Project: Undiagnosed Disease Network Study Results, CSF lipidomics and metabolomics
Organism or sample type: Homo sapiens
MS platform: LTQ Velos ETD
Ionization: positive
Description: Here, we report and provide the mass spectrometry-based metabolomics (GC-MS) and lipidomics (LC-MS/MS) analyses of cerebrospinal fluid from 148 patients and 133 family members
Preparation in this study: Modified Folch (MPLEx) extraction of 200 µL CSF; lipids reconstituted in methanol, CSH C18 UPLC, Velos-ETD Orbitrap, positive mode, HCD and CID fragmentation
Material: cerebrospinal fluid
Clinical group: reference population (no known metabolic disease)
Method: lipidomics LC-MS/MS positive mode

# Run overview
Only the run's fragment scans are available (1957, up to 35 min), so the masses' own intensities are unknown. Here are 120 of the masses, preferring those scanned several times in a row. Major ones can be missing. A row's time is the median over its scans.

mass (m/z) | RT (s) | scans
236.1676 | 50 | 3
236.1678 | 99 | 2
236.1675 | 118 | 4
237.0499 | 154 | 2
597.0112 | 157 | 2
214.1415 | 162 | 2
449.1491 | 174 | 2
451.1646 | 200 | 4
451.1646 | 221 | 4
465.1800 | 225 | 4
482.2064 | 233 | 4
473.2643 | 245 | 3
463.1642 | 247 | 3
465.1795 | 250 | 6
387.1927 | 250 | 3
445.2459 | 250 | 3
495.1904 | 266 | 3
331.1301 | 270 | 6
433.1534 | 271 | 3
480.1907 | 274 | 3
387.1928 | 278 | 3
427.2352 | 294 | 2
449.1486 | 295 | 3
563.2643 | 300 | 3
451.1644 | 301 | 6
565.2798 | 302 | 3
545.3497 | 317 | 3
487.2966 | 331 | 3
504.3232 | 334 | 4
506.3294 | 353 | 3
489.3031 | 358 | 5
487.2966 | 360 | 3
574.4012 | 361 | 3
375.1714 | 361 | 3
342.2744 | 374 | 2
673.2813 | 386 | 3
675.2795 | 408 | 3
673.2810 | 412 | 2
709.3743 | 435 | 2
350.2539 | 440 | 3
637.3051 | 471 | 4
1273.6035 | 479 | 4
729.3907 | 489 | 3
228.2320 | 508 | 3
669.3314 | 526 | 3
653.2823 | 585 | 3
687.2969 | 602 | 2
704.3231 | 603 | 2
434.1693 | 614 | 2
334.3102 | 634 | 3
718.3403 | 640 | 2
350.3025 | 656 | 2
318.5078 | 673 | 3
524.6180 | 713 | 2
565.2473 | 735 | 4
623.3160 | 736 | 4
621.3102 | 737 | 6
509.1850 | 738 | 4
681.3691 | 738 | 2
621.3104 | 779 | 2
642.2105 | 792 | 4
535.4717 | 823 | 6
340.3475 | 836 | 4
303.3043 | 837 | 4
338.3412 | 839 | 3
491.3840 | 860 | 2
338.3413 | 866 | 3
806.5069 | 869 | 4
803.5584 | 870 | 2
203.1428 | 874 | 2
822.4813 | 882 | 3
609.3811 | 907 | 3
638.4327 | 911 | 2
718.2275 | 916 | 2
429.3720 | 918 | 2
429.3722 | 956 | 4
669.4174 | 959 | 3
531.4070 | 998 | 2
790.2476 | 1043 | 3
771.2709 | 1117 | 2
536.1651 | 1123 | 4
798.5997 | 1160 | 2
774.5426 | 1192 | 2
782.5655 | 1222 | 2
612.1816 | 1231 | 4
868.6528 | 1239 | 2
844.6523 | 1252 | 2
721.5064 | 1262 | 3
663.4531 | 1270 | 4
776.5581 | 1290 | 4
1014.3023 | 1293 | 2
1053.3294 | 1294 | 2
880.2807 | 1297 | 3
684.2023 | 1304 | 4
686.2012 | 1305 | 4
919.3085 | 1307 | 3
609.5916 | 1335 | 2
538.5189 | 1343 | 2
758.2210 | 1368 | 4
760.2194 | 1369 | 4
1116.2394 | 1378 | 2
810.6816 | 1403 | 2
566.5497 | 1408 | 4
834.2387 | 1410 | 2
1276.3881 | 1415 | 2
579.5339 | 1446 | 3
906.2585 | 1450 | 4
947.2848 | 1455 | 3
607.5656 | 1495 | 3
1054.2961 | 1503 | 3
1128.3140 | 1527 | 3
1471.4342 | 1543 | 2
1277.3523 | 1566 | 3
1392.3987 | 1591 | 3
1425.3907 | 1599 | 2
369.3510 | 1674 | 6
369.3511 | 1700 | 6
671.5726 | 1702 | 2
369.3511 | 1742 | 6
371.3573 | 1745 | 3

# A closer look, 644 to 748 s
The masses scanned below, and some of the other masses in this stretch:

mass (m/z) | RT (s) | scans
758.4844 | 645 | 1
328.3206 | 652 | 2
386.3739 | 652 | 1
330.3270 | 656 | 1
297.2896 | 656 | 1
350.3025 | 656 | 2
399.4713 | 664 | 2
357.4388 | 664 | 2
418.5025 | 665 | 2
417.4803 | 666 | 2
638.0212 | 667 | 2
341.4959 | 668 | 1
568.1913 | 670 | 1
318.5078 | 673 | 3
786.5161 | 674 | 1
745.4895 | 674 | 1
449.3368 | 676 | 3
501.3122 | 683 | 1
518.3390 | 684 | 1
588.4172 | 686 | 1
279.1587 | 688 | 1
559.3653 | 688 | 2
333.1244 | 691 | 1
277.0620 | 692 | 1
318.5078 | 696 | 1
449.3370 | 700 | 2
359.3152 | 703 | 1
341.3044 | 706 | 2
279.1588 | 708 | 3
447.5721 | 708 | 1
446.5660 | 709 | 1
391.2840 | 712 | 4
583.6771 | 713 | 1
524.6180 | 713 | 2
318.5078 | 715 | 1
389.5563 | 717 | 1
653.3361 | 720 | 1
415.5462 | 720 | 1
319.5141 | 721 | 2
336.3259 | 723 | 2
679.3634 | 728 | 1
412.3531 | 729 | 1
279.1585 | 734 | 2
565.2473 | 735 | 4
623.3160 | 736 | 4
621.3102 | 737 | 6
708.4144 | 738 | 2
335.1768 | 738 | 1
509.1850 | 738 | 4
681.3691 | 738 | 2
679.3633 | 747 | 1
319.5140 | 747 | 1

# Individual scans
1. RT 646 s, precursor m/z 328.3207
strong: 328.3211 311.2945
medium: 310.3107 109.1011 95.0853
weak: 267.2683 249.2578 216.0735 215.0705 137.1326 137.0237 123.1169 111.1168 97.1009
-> Likely NAE 18:0, CCCCCCCCCCCCCCCCCC(=O)NCCO or a close isomer (C20H41NO2, [M+H]+). (p = 0.70). Likely class: Organonitrogen compounds.
Annotated peaks:
- 328.3211 precursor
- 311.2945 C20H39O2+ loss of NH3
- 310.3107 C20H40NO+ loss of H2O
- 267.2683 C18H35O+ loss of C2H7NO
- 123.1169 C9H15+
- 109.1011 C8H13+
- 97.1009 C7H13+
- 95.0853 C7H11+

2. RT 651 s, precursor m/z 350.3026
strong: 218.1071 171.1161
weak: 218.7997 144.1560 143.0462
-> Elutes with scan 1, and the two masses fit one molecule, C20H41NO2, as [M+H]+ there and [M+Na]+ here. So this ion is probably C20H41NNaO2+.

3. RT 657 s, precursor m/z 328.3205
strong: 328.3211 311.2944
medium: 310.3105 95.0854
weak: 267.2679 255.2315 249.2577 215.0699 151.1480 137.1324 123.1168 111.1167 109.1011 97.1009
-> Likely NAE 18:0, CCCCCCCCCCCCCCCCCC(=O)NCCO or a close isomer (C20H41NO2, [M+H]+). (p = 0.70). Likely class: Organonitrogen compounds.
Annotated peaks:
- 328.3211 precursor
- 311.2944 C20H39O2+ loss of NH3
- 310.3105 C20H40NO+ loss of H2O
- 267.2679 C18H35O+ loss of C2H7NO
- 123.1168 C9H15+
- 111.1167 C8H15+
- 109.1011 C8H13+
- 97.1009 C7H13+
- 95.0854 C7H11+

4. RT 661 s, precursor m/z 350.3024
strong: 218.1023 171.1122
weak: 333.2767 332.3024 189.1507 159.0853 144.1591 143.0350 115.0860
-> This mass peaks at the same time as that of scan 1, and the two masses fit one molecule, C20H41NO2, as [M+H]+ there and [M+Na]+ here. The ion is then C20H41NNaO2+.

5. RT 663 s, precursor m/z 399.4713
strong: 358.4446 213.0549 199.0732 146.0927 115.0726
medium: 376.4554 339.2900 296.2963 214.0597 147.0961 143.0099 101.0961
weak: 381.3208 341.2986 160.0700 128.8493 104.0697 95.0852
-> By mass alone: 146.0927 C5H12N3O2+, 101.0961 C6H13O+, 95.0852 C7H11+.

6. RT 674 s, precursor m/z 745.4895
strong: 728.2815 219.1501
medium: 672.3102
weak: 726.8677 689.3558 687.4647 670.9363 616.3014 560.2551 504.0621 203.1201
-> C44H65N4O6+; most likely C44H61N3O6 as [M+NH4]+. No structure assigned. Another ion of the same compound would help confirm this. (p = 0.74).
Annotated peaks:
- 219.1501 C13H19N2O+

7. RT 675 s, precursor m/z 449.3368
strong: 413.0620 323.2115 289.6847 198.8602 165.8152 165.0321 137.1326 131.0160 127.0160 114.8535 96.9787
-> Tentative composition C26H45N2O4+. A better scan would help confirm this.

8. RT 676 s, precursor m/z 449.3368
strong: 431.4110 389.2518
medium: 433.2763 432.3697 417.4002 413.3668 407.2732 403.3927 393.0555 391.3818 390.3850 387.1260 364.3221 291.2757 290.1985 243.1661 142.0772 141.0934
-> Tentative composition C26H45N2O4+. A better scan would help confirm this. Some main peaks are unassigned, so the spectrum may be mixed.

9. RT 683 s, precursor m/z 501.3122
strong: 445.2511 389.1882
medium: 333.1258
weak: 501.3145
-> C30H46O4P+; most likely C30H45O4P as [M+H]+. No structure assigned. (p = 0.78).
Annotated peaks:
- 501.3145 precursor
- 445.2511 C26H38O4P+ loss of C4H8
- 389.1882 C22H30O4P+
- 333.1258 C18H22O4P+
Structure candidates for C30H45O4P [M+H]+, most likely first:
- CC1c2cc(C(C)(C)C)cc(C(C)(C)C)c2OP(=O)(O)Oc2c1cc(C(C)(C)C)cc2C(C)(C)C, p=0.22
- Cc1c(C(C)(C)C)cc(C(C)(C)C)c2c1-c1c(C)c(C(C)(C)C)cc(C(C)(C)C)c1OP(=O)(O)O2, p=0.06
- CC(C)(C)c1cc2c(c(C(C)(C)C)c1)OP(=O)(O)Oc1c(cc(C(C)(C)C)cc1C(C)(C)C)CC2, p=0.04
- none of these, p=0.68

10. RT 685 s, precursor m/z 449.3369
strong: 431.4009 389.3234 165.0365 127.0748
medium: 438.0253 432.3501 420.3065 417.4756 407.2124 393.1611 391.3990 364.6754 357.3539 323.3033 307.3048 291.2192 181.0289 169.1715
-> The ion is C26H45N2O4+. A better scan would help confirm this. Some main peaks are unassigned, so the spectrum may be mixed.

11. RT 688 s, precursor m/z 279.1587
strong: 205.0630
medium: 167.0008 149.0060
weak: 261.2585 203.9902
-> Tentative composition C16H23O4+. Some main peaks are unassigned, so the spectrum may be mixed.

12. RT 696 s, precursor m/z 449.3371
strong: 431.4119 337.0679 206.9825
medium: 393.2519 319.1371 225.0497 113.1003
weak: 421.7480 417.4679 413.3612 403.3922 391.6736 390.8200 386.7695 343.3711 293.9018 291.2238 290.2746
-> Tentative composition C26H45N2O4+. A better scan would help confirm this. Some main peaks are unassigned, so the spectrum may be mixed.

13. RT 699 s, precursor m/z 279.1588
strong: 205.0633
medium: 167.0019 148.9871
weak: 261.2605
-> The ion is C16H23O4+. A better scan would help confirm this. Some main peaks are unassigned, so the spectrum may be mixed.

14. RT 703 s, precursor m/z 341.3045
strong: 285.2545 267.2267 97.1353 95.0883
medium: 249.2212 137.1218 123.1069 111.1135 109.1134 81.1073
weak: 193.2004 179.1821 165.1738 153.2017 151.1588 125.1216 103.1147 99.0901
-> Tentative composition C21H41O3+. A better scan would help confirm this. Some main peaks are unassigned, so the spectrum may be mixed.

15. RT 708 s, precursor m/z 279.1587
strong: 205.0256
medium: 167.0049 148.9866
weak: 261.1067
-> Tentative composition C16H23O4+. Some main peaks are unassigned, so the spectrum may be mixed.

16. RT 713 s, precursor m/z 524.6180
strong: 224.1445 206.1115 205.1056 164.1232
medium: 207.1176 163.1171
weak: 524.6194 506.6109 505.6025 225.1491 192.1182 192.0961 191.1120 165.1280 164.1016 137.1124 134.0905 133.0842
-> Likely inorganic or metal-containing ion. A better scan would help confirm this. (p = 0.78)

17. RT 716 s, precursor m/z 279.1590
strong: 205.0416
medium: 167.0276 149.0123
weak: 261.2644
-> The ion is C16H23O4+. A better scan would help confirm this. Some main peaks are unassigned, so the spectrum may be mixed.

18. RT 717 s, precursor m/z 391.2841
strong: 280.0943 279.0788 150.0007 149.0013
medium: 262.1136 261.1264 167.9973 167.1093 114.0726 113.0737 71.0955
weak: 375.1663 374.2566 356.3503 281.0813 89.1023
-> Tentative composition C24H39O4+. A better scan would help confirm this. Some main peaks are unassigned, so the spectrum may be mixed.

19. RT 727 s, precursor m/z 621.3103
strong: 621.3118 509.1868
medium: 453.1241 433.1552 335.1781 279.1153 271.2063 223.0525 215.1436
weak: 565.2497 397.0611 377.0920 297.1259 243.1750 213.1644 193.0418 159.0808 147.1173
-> C33H51O7P2+; most likely C33H50O7P2 as [M+H]+. No structure assigned. (p = 0.96).
Annotated peaks:
- 621.3118 precursor
- 565.2497 C29H43O7P2+ loss of C4H8
- 509.1868 C25H35O7P2+
- 453.1241 C21H27O7P2+
- 433.1552 C19H31O7P2+
- 397.0611 C17H19O7P2+
- 377.0920 C15H23O7P2+
- 335.1781 C19H28O3P+
- 297.1259 C15H22O4P+
- 279.1153 C15H20O3P+
- 271.2063 C19H27O+
- 243.1750 C17H23O+
- 223.0525 C11H12O3P+
- 215.1436 C15H19O+
- 213.1644 C16H21+
- 159.0808 C11H11O+
- 147.1173 C11H15+

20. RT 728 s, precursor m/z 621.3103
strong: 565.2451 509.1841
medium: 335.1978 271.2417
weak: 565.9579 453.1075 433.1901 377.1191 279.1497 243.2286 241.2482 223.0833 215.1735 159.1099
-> The ion is C33H51O7P2+. A better scan would help confirm this.

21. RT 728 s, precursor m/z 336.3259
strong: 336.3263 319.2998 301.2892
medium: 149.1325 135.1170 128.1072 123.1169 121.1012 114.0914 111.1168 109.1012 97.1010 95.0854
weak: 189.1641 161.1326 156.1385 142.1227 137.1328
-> The ion is C22H42NO+. (p = 0.99).
Annotated peaks:
- 336.3263 precursor
- 319.2998 C22H39O+ loss of NH3
- 301.2892 C22H37+ loss of H2O + NH3
- 161.1326 C12H17+
- 156.1385 C9H18NO+
- 149.1325 C11H17+
- 142.1227 C8H16NO+
- 137.1328 C10H17+
- 135.1170 C10H15+
- 128.1072 C7H14NO+
- 123.1169 C9H15+
- 121.1012 C9H13+
- 114.0914 C6H12NO+
- 111.1168 C8H15+
- 109.1012 C8H13+
- 97.1010 C7H13+
- 95.0854 C7H11+

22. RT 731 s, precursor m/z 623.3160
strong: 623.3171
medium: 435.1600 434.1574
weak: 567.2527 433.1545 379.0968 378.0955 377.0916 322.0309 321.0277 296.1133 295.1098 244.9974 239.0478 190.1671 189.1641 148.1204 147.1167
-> Tentative composition C33H51O7P2+. The selected precursor is its M+2 isotope peak.

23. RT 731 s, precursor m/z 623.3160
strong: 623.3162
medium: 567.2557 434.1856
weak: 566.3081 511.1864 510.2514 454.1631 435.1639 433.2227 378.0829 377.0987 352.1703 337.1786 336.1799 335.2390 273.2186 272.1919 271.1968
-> Tentative composition C33H51O7P2+. The selected precursor is its M+2 isotope peak.

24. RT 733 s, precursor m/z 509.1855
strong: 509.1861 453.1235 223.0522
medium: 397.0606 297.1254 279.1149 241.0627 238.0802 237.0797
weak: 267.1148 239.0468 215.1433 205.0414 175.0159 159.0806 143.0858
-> Likely metal adduct ion. (p = 0.66)

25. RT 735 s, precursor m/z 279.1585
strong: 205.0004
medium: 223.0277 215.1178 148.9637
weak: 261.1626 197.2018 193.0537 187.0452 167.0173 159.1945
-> The ion is C16H23O4+. A better scan would help confirm this. Some main peaks are unassigned, so the spectrum may be mixed.

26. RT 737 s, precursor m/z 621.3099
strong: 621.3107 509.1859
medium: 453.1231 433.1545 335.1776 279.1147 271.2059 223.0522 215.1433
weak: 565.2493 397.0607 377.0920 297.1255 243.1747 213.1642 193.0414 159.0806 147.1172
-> C33H51O7P2+; most likely C33H50O7P2 as [M+H]+. No structure assigned. (p = 0.96). Likely class: Benzene and substituted derivatives.
Annotated peaks:
- 621.3107 precursor
- 565.2493 C29H43O7P2+ loss of C4H8
- 509.1859 C25H35O7P2+
- 453.1231 C21H27O7P2+
- 433.1545 C19H31O7P2+
- 397.0607 C17H19O7P2+
- 377.0920 C15H23O7P2+
- 335.1776 C19H28O3P+
- 297.1255 C15H22O4P+
- 279.1147 C15H20O3P+
- 271.2059 C19H27O+
- 243.1747 C17H23O+
- 223.0522 C11H12O3P+
- 215.1433 C15H19O+
- 213.1642 C16H21+
- 159.0806 C11H11O+
- 147.1172 C11H15+

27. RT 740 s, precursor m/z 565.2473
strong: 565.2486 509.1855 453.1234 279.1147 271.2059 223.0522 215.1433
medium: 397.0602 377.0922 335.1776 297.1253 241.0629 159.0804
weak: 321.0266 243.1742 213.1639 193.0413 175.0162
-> Tentative composition C29H43O7P2+. (p = 0.58).
Annotated peaks:
- 565.2486 precursor
- 509.1855 C25H35O7P2+ loss of C4H8
- 453.1234 C21H27O7P2+
- 397.0602 C17H19O7P2+
- 377.0922 C15H23O7P2+
- 335.1776 C19H28O3P+
- 297.1253 C15H22O4P+
- 279.1147 C15H20O3P+
- 271.2059 C19H27O+
- 243.1742 C17H23O+
- 241.0629 C11H14O4P+
- 223.0522 C11H12O3P+
- 215.1433 C15H19O+
- 213.1639 C16H21+
- 159.0804 C11H11O+

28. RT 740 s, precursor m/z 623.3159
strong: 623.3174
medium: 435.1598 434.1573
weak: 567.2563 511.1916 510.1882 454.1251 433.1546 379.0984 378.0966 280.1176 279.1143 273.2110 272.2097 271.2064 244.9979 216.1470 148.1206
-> Tentative composition C33H51O7P2+. The selected precursor is its M+2 isotope peak.

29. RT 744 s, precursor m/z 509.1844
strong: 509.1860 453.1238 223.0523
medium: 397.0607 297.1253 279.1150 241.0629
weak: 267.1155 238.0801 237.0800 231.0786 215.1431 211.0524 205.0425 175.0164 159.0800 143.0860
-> Likely metal adduct ion. (p = 0.66)

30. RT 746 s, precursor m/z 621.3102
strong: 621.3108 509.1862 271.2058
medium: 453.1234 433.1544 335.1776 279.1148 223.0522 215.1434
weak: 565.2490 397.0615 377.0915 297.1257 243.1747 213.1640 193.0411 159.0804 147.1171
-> C33H51O7P2+; most likely C33H50O7P2 as [M+H]+. No structure assigned. (p = 0.96).
Annotated peaks:
- 621.3108 precursor
- 565.2490 C29H43O7P2+ loss of C4H8
- 509.1862 C25H35O7P2+
- 453.1234 C21H27O7P2+
- 433.1544 C19H31O7P2+
- 397.0615 C17H19O7P2+
- 377.0915 C15H23O7P2+
- 335.1776 C19H28O3P+
- 297.1257 C15H22O4P+
- 279.1148 C15H20O3P+
- 271.2058 C19H27O+
- 243.1747 C17H23O+
- 223.0522 C11H12O3P+
- 215.1434 C15H19O+
- 213.1640 C16H21+
- 159.0804 C11H11O+
- 147.1171 C11H15+

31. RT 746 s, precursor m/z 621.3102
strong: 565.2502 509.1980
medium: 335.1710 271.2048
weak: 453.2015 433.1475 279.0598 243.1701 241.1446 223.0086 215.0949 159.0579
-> C33H51O7P2+; most likely C33H50O7P2 as [M+H]+. No structure assigned. (p = 0.89). Likely class: Benzene and substituted derivatives. A better scan would help confirm this.
Annotated peaks:
- 565.2502 C29H43O7P2+ loss of C4H8
- 271.2048 C19H27O+
Structure candidates for C33H50O7P2 [M+H]+, most likely first:
- CC(C)(C)c1ccc(OP2OCC3(CO2)COP(=O)(Oc2ccc(C(C)(C)C)cc2C(C)(C)C)OC3)c(C(C)(C)C)c1, p=0.29
- CC(C)(C)c1ccc(OP2(=O)OCC3(CO2)COP(=O)(c2ccc(C(C)(C)C)cc2C(C)(C)C)OC3)c(C(C)(C)C)c1 (in silico), p=0.03
- none of these, p=0.68

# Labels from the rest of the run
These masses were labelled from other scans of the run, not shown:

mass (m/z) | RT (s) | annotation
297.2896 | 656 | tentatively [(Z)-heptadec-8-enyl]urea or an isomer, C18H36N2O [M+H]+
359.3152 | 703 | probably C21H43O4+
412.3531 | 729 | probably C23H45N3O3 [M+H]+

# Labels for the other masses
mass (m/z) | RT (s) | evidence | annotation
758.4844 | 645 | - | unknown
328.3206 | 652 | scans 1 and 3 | likely NAE 18:0 or an isomer, C20H41NO2 [M+H]+
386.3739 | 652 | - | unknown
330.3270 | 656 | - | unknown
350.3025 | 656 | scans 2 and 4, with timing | probably [M+Na]+ of the molecule that gives 328.3206 (likely NAE 18:0 or an isomer)
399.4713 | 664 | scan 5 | unknown
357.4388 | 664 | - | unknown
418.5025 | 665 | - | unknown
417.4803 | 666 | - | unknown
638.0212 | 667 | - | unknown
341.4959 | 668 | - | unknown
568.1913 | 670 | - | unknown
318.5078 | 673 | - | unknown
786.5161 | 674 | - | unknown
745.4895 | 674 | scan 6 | probably C44H61N3O6 [M+NH4]+
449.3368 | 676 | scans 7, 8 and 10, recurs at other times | tentatively C26H45N2O4+ (perhaps background, or a peak's tail)
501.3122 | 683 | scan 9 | probably C30H45O4P [M+H]+
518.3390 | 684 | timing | probably [M+NH4]+ of the molecule that gives 501.3122 (C30H45O4P)
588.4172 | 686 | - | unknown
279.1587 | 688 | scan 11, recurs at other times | tentatively C16H23O4+ (the spectrum may be mixed) (perhaps background, or a peak's tail)
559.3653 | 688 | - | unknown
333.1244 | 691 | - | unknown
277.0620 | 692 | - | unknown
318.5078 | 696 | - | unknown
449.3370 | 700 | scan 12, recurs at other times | tentatively C26H45N2O4+ (the spectrum may be mixed) (perhaps background, or a peak's tail)
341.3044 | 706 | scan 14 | tentatively C21H41O3+ (the spectrum may be mixed)
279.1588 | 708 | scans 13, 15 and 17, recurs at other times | probably C16H23O4+ (the spectrum may be mixed) (perhaps background, or a peak's tail)
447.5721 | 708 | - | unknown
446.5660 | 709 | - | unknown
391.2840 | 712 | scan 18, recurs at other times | tentatively C24H39O4+ (the spectrum may be mixed) (perhaps background, or a peak's tail)
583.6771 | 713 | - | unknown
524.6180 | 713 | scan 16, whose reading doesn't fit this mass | unknown
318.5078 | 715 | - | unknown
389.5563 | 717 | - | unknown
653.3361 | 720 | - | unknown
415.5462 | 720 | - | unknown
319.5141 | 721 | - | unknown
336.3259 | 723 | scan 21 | C22H42NO+
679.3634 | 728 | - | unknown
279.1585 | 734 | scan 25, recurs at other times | probably C16H23O4+ (the spectrum may be mixed) (perhaps background, or a peak's tail)
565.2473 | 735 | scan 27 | tentatively C29H43O7P2+
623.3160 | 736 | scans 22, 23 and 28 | perhaps an isotope peak of C33H51O7P2+
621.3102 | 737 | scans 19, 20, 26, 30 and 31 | probably C33H50O7P2 [M+H]+
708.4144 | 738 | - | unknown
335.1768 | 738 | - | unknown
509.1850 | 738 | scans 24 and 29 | probably a metal adduct ion
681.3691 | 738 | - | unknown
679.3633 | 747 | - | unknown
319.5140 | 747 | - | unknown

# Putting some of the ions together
- At 652 s, 2 masses probably come from one molecule, likely NAE 18:0 or an isomer (C20H41NO2): 328.3206 [M+H]+ and 350.3025 [M+Na]+.
- At 683 s, 2 masses probably come from one molecule, C30H45O4P: 501.3122 [M+H]+ and 518.3390 [M+NH4]+.